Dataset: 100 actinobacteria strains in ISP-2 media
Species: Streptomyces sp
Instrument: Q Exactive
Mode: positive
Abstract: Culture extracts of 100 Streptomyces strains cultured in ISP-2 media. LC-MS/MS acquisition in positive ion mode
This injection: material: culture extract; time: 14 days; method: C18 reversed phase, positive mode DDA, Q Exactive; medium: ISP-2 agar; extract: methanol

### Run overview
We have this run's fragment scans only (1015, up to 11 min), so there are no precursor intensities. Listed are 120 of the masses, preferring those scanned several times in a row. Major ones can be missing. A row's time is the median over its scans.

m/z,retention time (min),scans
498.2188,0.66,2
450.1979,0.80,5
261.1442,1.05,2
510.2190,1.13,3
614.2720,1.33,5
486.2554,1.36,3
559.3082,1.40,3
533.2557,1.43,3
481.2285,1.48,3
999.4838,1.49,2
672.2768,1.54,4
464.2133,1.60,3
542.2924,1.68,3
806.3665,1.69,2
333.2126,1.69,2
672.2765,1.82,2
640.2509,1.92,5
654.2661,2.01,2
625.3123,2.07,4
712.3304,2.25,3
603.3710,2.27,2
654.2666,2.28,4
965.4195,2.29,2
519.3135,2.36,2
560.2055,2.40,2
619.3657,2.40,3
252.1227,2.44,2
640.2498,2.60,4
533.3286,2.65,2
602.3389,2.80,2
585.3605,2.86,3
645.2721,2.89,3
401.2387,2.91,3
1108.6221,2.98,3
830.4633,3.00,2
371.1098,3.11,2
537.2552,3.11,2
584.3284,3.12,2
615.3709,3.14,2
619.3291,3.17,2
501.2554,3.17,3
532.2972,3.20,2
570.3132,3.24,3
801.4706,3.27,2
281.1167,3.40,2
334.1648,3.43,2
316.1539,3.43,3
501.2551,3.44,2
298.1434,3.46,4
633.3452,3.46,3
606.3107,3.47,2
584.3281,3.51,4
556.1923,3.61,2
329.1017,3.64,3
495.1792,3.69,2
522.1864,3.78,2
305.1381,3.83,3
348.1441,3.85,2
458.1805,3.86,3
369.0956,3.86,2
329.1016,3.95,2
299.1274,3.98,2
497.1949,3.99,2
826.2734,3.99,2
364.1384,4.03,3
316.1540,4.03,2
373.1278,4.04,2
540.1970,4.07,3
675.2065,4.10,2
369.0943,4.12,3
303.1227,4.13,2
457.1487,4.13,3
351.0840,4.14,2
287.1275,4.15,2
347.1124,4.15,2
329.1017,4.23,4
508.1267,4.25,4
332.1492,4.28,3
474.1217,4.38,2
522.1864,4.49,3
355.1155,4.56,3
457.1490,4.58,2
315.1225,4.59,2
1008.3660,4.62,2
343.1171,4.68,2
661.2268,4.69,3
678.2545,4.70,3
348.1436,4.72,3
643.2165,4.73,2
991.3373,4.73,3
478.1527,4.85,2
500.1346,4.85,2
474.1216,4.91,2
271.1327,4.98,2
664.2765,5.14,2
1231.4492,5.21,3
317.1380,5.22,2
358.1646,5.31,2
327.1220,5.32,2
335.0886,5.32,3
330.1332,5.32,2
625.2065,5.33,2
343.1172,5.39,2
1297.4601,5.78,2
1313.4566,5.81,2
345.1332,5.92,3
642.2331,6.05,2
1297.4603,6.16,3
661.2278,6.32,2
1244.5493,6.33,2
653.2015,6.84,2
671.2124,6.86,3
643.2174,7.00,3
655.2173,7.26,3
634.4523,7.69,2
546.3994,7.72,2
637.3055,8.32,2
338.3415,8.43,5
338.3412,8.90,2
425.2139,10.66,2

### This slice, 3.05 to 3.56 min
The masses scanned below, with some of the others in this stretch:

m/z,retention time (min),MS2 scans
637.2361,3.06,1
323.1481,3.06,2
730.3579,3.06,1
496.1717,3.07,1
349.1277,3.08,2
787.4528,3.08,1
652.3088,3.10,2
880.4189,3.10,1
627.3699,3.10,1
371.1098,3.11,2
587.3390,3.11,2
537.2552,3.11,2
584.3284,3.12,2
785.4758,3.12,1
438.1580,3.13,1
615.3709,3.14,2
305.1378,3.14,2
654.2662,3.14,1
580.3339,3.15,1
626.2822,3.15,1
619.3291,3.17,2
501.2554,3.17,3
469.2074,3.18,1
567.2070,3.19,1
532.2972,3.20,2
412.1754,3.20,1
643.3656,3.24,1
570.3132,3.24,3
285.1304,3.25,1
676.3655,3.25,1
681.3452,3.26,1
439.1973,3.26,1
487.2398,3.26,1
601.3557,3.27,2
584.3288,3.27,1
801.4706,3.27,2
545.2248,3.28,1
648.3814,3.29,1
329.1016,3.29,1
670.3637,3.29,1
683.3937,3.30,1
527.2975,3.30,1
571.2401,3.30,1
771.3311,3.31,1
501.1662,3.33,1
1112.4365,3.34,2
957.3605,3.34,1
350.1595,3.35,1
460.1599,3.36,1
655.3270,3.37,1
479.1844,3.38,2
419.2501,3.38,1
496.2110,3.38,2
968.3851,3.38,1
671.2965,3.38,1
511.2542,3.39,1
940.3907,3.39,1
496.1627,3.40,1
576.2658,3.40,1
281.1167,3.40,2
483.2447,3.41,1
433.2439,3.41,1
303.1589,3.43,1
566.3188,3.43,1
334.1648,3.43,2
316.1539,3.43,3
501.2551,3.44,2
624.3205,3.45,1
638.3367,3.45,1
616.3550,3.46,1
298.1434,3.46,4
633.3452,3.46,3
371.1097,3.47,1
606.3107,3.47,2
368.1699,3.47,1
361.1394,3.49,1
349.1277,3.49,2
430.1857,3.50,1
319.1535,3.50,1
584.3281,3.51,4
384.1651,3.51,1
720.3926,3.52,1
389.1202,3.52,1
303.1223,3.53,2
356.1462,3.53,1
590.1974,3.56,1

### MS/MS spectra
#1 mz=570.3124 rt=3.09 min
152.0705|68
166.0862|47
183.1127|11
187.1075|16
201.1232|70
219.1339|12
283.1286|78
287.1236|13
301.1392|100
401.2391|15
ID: Best ion formula, uncertain: C26H44N5O9+.
Annotated peaks:
  152.0705 C8H10NO2+
  166.0862 C9H12NO2+
  183.1127 C9H15N2O2+
  187.1075 C8H15N2O3+
  201.1232 C9H17N2O3+
  219.1339 C9H19N2O4+
  283.1286 C13H19N2O5+
  287.1236 C12H19N2O6+
  301.1392 C13H21N2O6+
  401.2391 C18H33N4O6+

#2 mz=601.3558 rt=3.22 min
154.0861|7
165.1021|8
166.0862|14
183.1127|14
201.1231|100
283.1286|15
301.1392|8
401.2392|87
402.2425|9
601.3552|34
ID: C27H48N6O9, seen as [M+H]+. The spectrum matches deferrioxamine E, O=C1CCC(=O)N(O)CCCCCNC(=O)CCC(=O)N(O)CCCCCNC(=O)CCC(=O)N(O)CCCCCN1 (MSI level 2).
Annotated peaks:
  154.0861 C8H12NO2+
  165.1021 C9H13N2O+
  166.0862 C9H12NO2+
  183.1127 C9H15N2O2+
  201.1231 C9H17N2O3+
  283.1286 C13H19N2O5+
  401.2392 C18H33N4O6+
  601.3552 C27H49N6O9+ precursor

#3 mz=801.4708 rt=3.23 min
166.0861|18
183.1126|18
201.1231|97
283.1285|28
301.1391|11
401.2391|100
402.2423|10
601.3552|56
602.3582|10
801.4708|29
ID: Best ion formula, uncertain: C36H65N8O12+.
Annotated peaks:
  166.0861 C9H12NO2+
  183.1126 C9H15N2O2+
  201.1231 C9H17N2O3+
  283.1285 C13H19N2O5+
  301.1391 C13H21N2O6+
  801.4708 C36H65N8O12+ precursor

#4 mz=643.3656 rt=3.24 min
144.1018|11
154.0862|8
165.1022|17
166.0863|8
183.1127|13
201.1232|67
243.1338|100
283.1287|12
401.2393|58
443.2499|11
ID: Best ion formula, uncertain: C29H51N6O10+. Another ion of the same compound would help confirm this.
Annotated peaks:
  144.1018 C7H14NO2+
  154.0862 C8H12NO2+
  165.1022 C9H13N2O+
  166.0863 C9H12NO2+
  183.1127 C9H15N2O2+
  201.1232 C9H17N2O3+
  243.1338 C11H19N2O4+
  443.2499 C20H35N4O7+

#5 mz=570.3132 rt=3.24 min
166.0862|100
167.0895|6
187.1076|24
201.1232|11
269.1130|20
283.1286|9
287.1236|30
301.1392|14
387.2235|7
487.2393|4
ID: Best ion formula, uncertain: C26H44N5O9+. Another ion of the same compound would help confirm this.
Annotated peaks:
  166.0862 C9H12NO2+
  187.1076 C8H15N2O3+
  201.1232 C9H17N2O3+
  269.1130 C12H17N2O5+
  283.1286 C13H19N2O5+
  287.1236 C12H19N2O6+
  301.1392 C13H21N2O6+
  387.2235 C17H31N4O6+
  487.2393 C21H35N4O9+

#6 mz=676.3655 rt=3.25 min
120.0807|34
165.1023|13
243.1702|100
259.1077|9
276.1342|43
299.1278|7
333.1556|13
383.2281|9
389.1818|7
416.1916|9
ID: Best ion formula, uncertain: C32H50N7O9+.
Annotated peaks:
  120.0807 C8H10N+
  165.1023 C9H13N2O+
  243.1702 C12H23N2O3+
  259.1077 C14H15N2O3+
  276.1342 C14H18N3O3+

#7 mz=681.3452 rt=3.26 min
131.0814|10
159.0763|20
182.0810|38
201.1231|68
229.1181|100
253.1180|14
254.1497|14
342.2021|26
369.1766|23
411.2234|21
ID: C31H49N6O11+; most likely C31H48N6O11 as [M+H]+. No structure assigned.
Annotated peaks:
  131.0814 C5H11N2O2+
  159.0763 C6H11N2O3+
  182.0810 C9H12NO3+
  201.1231 C9H17N2O3+
  229.1181 C10H17N2O4+
  253.1180 C12H17N2O4+
  254.1497 C12H20N3O3+
  342.2021 C16H28N3O5+
Ranked candidates for C31H48N6O11 [M+H]+:
  CCC(C)C(NC(=O)C(CO)NC(=O)C(NC(=O)C(N)CCC(=O)O)C(C)C)C(=O)NC(CO)C(=O)NC(Cc1ccccc1)C(=O)O (in silico), p=0.08
  CCC(C)C(NC(=O)C(C)NC(=O)C(NC(=O)C(N)C(C)O)C(C)C)C(=O)NC(Cc1ccc(O)cc1)C(=O)NC(CC(=O)O)C(=O)O, p=0.07
  something else, p=0.85

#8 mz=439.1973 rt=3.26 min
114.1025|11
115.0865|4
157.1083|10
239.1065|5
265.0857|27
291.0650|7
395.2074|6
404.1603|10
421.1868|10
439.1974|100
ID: C23H27N4O5+; most likely C23H26N4O5 as [M+H]+. No structure assigned.
Annotated peaks:
  114.1025 C5H12N3+
  115.0865 C5H11N2O+
  157.1083 C6H13N4O+
  239.1065 C16H15O2+
  265.0857 C17H13O3+
  291.0650 C18H11O4+
  395.2074 C22H27N4O3+
  404.1603 C23H22N3O4+
  421.1868 C23H25N4O4+
  439.1974 C23H27N4O5+ precursor
Ranked candidates for C23H26N4O5 [M+H]+:
  NC(N)=NCCCCNC(=O)C=Cc1ccc2c(c1)C(C(=O)O)C(c1ccc(O)cc1)O2, p=0.09
  NC(N)=NCCCCNC(=O)C1c2cc(C=CC(=O)O)ccc2OC1c1ccc(O)cc1, p=0.09
  N=C(N)NCCCCNC(=O)C1C(=Cc2ccc(O)cc2)C(=O)OC1c1ccc(O)cc1 (in silico), p=0.03
  something else, p=0.79

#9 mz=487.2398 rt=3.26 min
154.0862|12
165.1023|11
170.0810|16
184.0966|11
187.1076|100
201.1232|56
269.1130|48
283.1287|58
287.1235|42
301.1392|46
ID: Fragments with one fitting formula: 170.0810 C8H12NO3+, 165.1023 C9H13N2O+, 154.0862 C8H12NO2+. Candidate ion formulas, none certain: C21H35N4O9+, score 0.13.

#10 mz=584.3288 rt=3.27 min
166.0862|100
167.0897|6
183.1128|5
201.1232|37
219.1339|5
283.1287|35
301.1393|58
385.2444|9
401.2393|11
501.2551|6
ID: The ion is C27H46N5O9+.
Annotated peaks:
  166.0862 C9H12NO2+
  183.1128 C9H15N2O2+
  201.1232 C9H17N2O3+
  219.1339 C9H19N2O4+
  283.1287 C13H19N2O5+
  301.1393 C13H21N2O6+
  401.2393 C18H33N4O6+
  501.2551 C22H37N4O9+

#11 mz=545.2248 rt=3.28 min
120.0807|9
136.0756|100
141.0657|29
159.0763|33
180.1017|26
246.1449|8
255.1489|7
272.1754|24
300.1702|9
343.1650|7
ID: Fragments with one fitting formula: 159.0763 C6H11N2O3+, 141.0657 C6H9N2O2+, 136.0756 C8H10NO+, 120.0807 C8H10N+. Often a marker: 136.0756 (tyrosine immonium); isomers are possible.

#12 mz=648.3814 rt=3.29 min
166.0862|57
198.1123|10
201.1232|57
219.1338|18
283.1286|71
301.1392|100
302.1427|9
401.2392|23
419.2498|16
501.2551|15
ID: Candidate ion formulas, none certain: C32H55N3NaO9+, score 0.15.

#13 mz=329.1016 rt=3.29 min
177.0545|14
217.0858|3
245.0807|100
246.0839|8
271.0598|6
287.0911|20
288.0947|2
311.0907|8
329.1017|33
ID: C18H17O6+; most likely C18H16O6 as [M+H]+. No structure assigned.
Annotated peaks:
  177.0545 C10H9O3+
  245.0807 C14H13O4+
  271.0598 C15H11O5+
  287.0911 C16H15O5+
  311.0907 C18H15O5+
  329.1017 C18H17O6+ precursor

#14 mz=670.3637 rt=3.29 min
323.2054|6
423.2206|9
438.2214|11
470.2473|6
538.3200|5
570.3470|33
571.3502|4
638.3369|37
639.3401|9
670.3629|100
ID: Mass differences fit CH4O to 638.3369, C5H8O4 to 538.3200.

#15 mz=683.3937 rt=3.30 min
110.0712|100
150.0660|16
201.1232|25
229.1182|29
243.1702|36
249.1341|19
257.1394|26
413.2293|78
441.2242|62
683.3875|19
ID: Fragments with one fitting formula: 110.0712 C5H8N3+. Often a marker: 110.0712 (histidine immonium); isomers are possible.

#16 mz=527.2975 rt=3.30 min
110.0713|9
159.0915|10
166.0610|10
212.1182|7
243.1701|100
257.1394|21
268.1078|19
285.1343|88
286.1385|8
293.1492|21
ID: Fragments with one fitting formula: 159.0915 C10H11N2+, 110.0713 C5H8N3+. Candidate ion formulas, none certain: C27H39N6O5+, score 0.14.

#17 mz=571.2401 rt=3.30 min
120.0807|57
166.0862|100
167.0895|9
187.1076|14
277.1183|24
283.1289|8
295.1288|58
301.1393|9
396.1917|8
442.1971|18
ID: C28H35N4O9+; most likely C28H34N4O9 as [M+H]+. No structure assigned.
Annotated peaks:
  120.0807 C8H10N+
  166.0862 C9H12NO2+
  187.1076 C8H15N2O3+
  277.1183 C14H17N2O4+
  283.1289 C13H19N2O5+
  295.1288 C14H19N2O5+
  301.1393 C13H21N2O6+
  396.1917 C22H26N3O4+
  442.1971 C23H28N3O6+
Ranked candidates for C28H34N4O9 [M+H]+:
  NC(CCC(=O)NC(Cc1ccccc1)C(=O)NC(CCC(=O)NC(Cc1ccccc1)C(=O)O)C(=O)O)C(=O)O (in silico), p=0.22
  something else, p=0.78

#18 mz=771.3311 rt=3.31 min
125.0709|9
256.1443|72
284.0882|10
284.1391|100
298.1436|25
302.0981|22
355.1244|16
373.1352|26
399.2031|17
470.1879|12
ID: Fragments with one fitting formula: 125.0709 C6H9N2O+.

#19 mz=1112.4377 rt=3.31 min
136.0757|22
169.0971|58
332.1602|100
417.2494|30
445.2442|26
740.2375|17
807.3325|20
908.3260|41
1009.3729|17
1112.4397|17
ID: Fragments with one fitting formula: 169.0971 C8H13N2O2+, 136.0757 C8H10NO+. Often a marker: 136.0757 (tyrosine immonium); isomers are possible.

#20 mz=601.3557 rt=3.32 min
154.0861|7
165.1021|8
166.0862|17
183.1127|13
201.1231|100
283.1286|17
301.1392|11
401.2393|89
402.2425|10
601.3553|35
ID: Level 2: deferrioxamine E | C27H48N6O9 | [M+H]+ | O=C1CCC(=O)N(O)CCCCCNC(=O)CCC(=O)N(O)CCCCCNC(=O)CCC(=O)N(O)CCCCCN1.
Annotated peaks:
  154.0861 C8H12NO2+
  165.1021 C9H13N2O+
  166.0862 C9H12NO2+
  183.1127 C9H15N2O2+
  201.1231 C9H17N2O3+
  283.1286 C13H19N2O5+
  401.2393 C18H33N4O6+
  601.3553 C27H49N6O9+ precursor

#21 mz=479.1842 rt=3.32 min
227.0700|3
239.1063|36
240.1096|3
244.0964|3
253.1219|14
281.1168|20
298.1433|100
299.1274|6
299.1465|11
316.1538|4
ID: Candidate ion formulas, none certain: C23H31N2O7S+, score 0.56. If C23H31N2O7S+: assigned product ions: 316.1538 C18H22NO4+, 298.1433 C18H20NO3+.

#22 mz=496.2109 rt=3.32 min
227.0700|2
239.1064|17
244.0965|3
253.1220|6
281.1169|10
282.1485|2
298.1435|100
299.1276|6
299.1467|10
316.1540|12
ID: Candidate ion formulas, none certain: C23H34N3O7S+, score 0.30.

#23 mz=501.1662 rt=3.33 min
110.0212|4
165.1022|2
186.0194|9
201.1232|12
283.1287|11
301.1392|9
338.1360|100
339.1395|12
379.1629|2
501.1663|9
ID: Candidate ion formulas, none certain: C23H30N2NaO7S+, score 0.41; C18H34N2O10PS+, score 0.14.

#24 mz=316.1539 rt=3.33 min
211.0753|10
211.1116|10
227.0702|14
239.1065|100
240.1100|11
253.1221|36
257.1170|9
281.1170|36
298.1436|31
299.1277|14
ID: The ion is C18H22NO4+.
Annotated peaks:
  211.0753 C14H11O2+
  211.1116 C15H15O+
  227.0702 C14H11O3+
  239.1065 C16H15O2+
  253.1221 C17H17O2+
  257.1170 C16H17O3+
  281.1170 C18H17O3+
  298.1436 C18H20NO3+
  299.1277 C18H19O4+

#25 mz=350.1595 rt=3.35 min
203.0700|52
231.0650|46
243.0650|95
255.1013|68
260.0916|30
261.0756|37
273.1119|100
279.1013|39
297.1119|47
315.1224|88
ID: C18H24NO6+; most likely C18H23NO6 as [M+H]+. No structure assigned.
Annotated peaks:
  203.0700 C12H11O3+
  231.0650 C13H11O4+
  255.1013 C16H15O3+
  260.0916 C14H14NO4+
  261.0756 C14H13O5+
  273.1119 C16H17O4+
  279.1013 C18H15O3+
  297.1119 C18H17O4+
  315.1224 C18H19O5+

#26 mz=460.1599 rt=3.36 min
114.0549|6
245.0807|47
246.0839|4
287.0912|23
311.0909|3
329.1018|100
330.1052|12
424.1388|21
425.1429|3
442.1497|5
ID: Mass differences fit 2 H2O to 424.1388. Fragments with one fitting formula: 114.0549 C5H8NO2+.

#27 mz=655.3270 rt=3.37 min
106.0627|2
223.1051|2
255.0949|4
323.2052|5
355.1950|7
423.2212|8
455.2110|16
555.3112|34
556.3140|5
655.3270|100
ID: C27H48N6NaO11+; most likely C27H48N6O11 as [M+Na]+. No structure assigned.
Annotated peaks:
  106.0627 C5H9NNa+
  223.1051 C9H16N2NaO3+
  255.0949 C9H16N2NaO5+
  655.3270 C27H48N6NaO11+ precursor

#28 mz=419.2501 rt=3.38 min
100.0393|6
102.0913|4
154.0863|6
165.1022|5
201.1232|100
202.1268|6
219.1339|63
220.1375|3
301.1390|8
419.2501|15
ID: Tentatively bisucaberin B, NCCCCCN(O)C(=O)CCC(=O)NCCCCCN(O)C(=O)CCC(=O)O or a related isomer (C18H34N4O7, [M+H]+).
Annotated peaks:
  100.0393 C4H6NO2+
  102.0913 C5H12NO+
  154.0863 C8H12NO2+
  165.1022 C9H13N2O+
  201.1232 C9H17N2O3+
  219.1339 C9H19N2O4+
  301.1390 C13H21N2O6+
  419.2501 C18H35N4O7+ precursor
Ranked candidates for C18H34N4O7 [M+H]+:
  bisucaberin B, NCCCCCN(O)C(=O)CCC(=O)NCCCCCN(O)C(=O)CCC(=O)O, p=0.31
  something else, p=0.69

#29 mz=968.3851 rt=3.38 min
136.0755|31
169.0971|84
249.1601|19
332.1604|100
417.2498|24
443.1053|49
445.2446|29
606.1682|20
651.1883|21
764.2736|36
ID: Fragments with one fitting formula: 169.0971 C8H13N2O2+, 136.0755 C8H10NO+. Often a marker: 136.0755 (tyrosine immonium); isomers are possible.

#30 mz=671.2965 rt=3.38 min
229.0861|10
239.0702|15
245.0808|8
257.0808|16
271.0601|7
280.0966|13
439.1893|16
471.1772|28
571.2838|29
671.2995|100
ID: No confident match or formula.

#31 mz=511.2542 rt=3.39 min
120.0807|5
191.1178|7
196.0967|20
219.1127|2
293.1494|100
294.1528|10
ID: Fragments with one fitting formula: 120.0807 C8H10N+. Candidate ion formulas, none certain: C27H35N4O6+, score 0.20.

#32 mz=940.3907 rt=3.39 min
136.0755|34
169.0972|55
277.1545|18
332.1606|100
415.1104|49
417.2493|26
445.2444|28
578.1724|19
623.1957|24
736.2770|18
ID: Fragments with one fitting formula: 169.0972 C8H13N2O2+, 136.0755 C8H10NO+. Often a marker: 136.0755 (tyrosine immonium); isomers are possible.

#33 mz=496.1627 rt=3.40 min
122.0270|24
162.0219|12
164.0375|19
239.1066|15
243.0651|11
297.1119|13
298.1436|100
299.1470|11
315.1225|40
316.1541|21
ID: Candidate ion formulas, none certain: C23H30NO9S+, score 0.61. If C23H30NO9S+: assigned ions: 316.1541 C18H22NO4+, 315.1225 C18H19O5+, 298.1436 C18H20NO3+, 297.1119 C18H17O4+, 243.0651 C14H11O4+, 239.1066 C16H15O2+, 164.0375 C5H10NO3S+, 162.0219 C5H8NO3S+.

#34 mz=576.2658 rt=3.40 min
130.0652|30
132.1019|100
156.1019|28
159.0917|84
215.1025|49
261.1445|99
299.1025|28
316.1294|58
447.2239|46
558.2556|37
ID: C27H38N5O9+; most likely C27H37N5O9 as [M+H]+. No structure assigned.
Annotated peaks:
  130.0652 C9H8N+
  132.1019 C6H14NO2+
  156.1019 C8H14NO2+
  159.0917 C10H11N2+
  215.1025 C9H15N2O4+
  261.1445 C11H21N2O5+
  299.1025 C16H15N2O4+
  316.1294 C16H18N3O4+
  447.2239 C22H31N4O6+
  558.2556 C27H36N5O8+
Ranked candidates for C27H37N5O9 [M+H]+:
  CC(C)CC(NC(=O)CCC(NC(=O)C(Cc1c[nH]c2ccccc12)NC(=O)CCC(N)C(=O)O)C(=O)O)C(=O)O (in silico), p=0.12
  CCC(C)C(NC(=O)CCC(NC(=O)C(Cc1c[nH]c2ccccc12)NC(=O)CCC(N)C(=O)O)C(=O)O)C(=O)O (in silico), p=0.03
  something else, p=0.85

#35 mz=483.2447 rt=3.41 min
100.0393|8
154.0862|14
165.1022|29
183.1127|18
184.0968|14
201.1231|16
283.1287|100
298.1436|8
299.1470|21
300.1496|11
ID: Best ion formula, uncertain: C22H35N4O8+.
Annotated peaks:
  100.0393 C4H6NO2+
  154.0862 C8H12NO2+
  165.1022 C9H13N2O+
  183.1127 C9H15N2O2+
  184.0968 C9H14NO3+
  201.1231 C9H17N2O3+
  283.1287 C13H19N2O5+
  299.1470 C13H21N3O5+•

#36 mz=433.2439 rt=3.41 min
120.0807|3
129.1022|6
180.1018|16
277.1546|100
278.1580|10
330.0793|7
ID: Fragments with one fitting formula: 129.1022 C6H13N2O+. Candidate ion formulas, none certain: C22H33N4O5+, score 0.28.

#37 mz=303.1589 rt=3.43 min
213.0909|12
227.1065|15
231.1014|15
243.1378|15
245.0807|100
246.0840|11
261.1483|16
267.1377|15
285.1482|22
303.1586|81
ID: The ion is C18H23O4+.
Annotated peaks:
  213.0909 C14H13O2+
  227.1065 C15H15O2+
  231.1014 C14H15O3+
  243.1378 C16H19O2+
  245.0807 C14H13O4+
  261.1483 C16H21O3+
  267.1377 C18H19O2+
  285.1482 C18H21O3+
  303.1586 C18H23O4+ precursor

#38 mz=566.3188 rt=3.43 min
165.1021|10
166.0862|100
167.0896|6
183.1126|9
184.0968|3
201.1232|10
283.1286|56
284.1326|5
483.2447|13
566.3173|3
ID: Best ion formula, uncertain: C27H44N5O8+. Another ion of the same compound would help confirm this.
Annotated peaks:
  165.1021 C9H13N2O+
  166.0862 C9H12NO2+
  183.1126 C9H15N2O2+
  201.1232 C9H17N2O3+
  283.1286 C13H19N2O5+
  483.2447 C22H35N4O8+
  566.3173 C27H44N5O8+ precursor

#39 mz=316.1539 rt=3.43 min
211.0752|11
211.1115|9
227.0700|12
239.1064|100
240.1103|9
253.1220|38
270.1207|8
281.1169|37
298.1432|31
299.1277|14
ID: The ion is C18H22NO4+.
Annotated peaks:
  211.0752 C14H11O2+
  211.1115 C15H15O+
  227.0700 C14H11O3+
  239.1064 C16H15O2+
  253.1220 C17H17O2+
  281.1169 C18H17O3+
  298.1432 C18H20NO3+
  299.1277 C18H19O4+

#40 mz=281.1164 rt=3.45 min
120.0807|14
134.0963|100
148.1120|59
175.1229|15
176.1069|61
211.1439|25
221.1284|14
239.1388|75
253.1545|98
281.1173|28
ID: Fragments with one fitting formula: 148.1120 C10H14N+, 134.0963 C9H12N+, 120.0807 C8H10N+.

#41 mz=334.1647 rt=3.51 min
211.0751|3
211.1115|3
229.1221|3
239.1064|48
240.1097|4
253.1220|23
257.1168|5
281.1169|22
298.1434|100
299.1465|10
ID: Best ion formula, uncertain: C18H24NO5+.
Annotated peaks:
  239.1064 C16H15O2+
  253.1220 C17H17O2+
  257.1168 C16H17O3+
  281.1169 C18H17O3+
  298.1434 C18H20NO3+

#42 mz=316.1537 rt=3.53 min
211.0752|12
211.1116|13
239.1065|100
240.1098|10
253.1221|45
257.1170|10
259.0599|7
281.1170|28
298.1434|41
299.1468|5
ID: C18H22NO4+; most likely C18H21NO4 as [M+H]+. No structure assigned.
Annotated peaks:
  211.0752 C14H11O2+
  211.1116 C15H15O+
  239.1065 C16H15O2+
  253.1221 C17H17O2+
  257.1170 C16H17O3+
  281.1170 C18H17O3+
  298.1434 C18H20NO3+

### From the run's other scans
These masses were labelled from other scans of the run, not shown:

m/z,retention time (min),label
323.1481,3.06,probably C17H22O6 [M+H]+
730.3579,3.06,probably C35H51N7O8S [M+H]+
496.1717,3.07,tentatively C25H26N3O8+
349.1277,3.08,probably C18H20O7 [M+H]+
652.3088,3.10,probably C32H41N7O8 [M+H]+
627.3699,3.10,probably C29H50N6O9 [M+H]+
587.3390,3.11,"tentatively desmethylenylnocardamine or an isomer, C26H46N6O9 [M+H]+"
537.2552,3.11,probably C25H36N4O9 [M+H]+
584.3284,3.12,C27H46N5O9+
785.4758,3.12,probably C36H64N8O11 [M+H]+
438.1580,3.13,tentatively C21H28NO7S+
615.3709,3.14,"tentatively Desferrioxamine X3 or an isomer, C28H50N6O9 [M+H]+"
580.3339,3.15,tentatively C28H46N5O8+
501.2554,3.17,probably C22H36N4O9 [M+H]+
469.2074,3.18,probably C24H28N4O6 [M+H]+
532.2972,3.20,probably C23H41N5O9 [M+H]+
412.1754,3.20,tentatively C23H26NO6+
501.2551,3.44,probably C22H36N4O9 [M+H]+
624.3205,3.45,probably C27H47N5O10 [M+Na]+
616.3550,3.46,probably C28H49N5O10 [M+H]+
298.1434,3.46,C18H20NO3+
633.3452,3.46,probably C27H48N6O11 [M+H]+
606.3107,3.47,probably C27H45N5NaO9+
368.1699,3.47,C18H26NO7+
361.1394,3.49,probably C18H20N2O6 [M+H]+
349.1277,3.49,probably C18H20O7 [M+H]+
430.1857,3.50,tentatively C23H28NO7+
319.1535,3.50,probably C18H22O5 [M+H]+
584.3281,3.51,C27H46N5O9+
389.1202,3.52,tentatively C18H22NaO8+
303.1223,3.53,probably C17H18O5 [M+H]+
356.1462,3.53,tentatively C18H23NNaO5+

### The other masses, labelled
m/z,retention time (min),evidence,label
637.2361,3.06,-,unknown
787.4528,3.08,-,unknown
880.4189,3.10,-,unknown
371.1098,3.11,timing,probably [M+Na]+ of the molecule that gives 349.1277 (C18H20O7)
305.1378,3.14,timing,probably [M+H-H2O]+ of the molecule that gives 323.1481 (C17H22O6)
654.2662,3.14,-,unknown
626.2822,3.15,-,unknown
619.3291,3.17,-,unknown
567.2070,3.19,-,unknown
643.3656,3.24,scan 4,tentatively C29H51N6O10+
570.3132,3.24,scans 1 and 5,tentatively C26H44N5O9+
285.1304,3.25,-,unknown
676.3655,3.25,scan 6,tentatively C32H50N7O9+
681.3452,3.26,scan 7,probably C31H48N6O11 [M+H]+
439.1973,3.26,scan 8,probably C23H26N4O5 [M+H]+
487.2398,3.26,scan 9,unknown
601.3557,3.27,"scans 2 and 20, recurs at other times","putatively deferrioxamine E, C27H48N6O9 [M+H]+ (perhaps background, or a peak's tail)"
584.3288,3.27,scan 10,C27H46N5O9+
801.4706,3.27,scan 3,tentatively C36H65N8O12+
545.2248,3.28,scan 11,unknown
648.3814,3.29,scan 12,unknown
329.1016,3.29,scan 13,probably C18H16O6 [M+H]+
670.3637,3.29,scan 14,unknown
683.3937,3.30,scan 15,unknown
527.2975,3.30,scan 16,unknown
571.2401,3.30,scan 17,probably C28H34N4O9 [M+H]+
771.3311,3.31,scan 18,unknown
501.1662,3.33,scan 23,unknown
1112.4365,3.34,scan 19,unknown
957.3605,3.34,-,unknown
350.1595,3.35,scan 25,probably C18H23NO6 [M+H]+
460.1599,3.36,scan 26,unknown
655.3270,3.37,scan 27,probably C27H48N6O11 [M+Na]+
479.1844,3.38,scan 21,unknown
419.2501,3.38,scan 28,"tentatively bisucaberin B or an isomer, C18H34N4O7 [M+H]+"
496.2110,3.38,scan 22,unknown
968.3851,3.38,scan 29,unknown
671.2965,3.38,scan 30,unknown
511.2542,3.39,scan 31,unknown
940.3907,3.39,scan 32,unknown
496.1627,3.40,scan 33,unknown
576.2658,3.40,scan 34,probably C27H37N5O9 [M+H]+
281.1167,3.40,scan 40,unknown
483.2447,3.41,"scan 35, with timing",probably [M+H-H2O]+ of the molecule that gives 501.2551 (C22H36N4O9)
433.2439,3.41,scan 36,unknown
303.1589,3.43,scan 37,C18H23O4+
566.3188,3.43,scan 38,tentatively C27H44N5O8+
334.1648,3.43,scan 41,tentatively C18H24NO5+
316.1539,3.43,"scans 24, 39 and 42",probably C18H21NO4 [M+H]+
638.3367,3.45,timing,probably [M+Na]+ of the molecule that gives 616.3550 (C28H49N5O10)
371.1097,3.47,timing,probably [M+Na]+ of the molecule that gives 349.1277 (C18H20O7)
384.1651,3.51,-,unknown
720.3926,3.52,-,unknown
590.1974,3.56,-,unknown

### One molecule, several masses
- At 3.06 min, 2 masses probably come from one molecule, C17H22O6: 323.1481 [M+H]+ and 305.1378 [M+H-H2O]+.
- At 3.08 min, 2 masses probably come from one molecule, C18H20O7: 349.1277 [M+H]+ and 371.1098 [M+Na]+.
- At 3.44 min, 2 masses probably come from one molecule, C22H36N4O9: 501.2551 [M+H]+ and 483.2447 [M+H-H2O]+.
- At 3.46 min, 2 masses probably come from one molecule, C28H49N5O10: 616.3550 [M+H]+ and 638.3367 [M+Na]+.
- At 3.49 min, 2 masses probably come from one molecule, C18H20O7: 349.1277 [M+H]+ and 371.1097 [M+Na]+.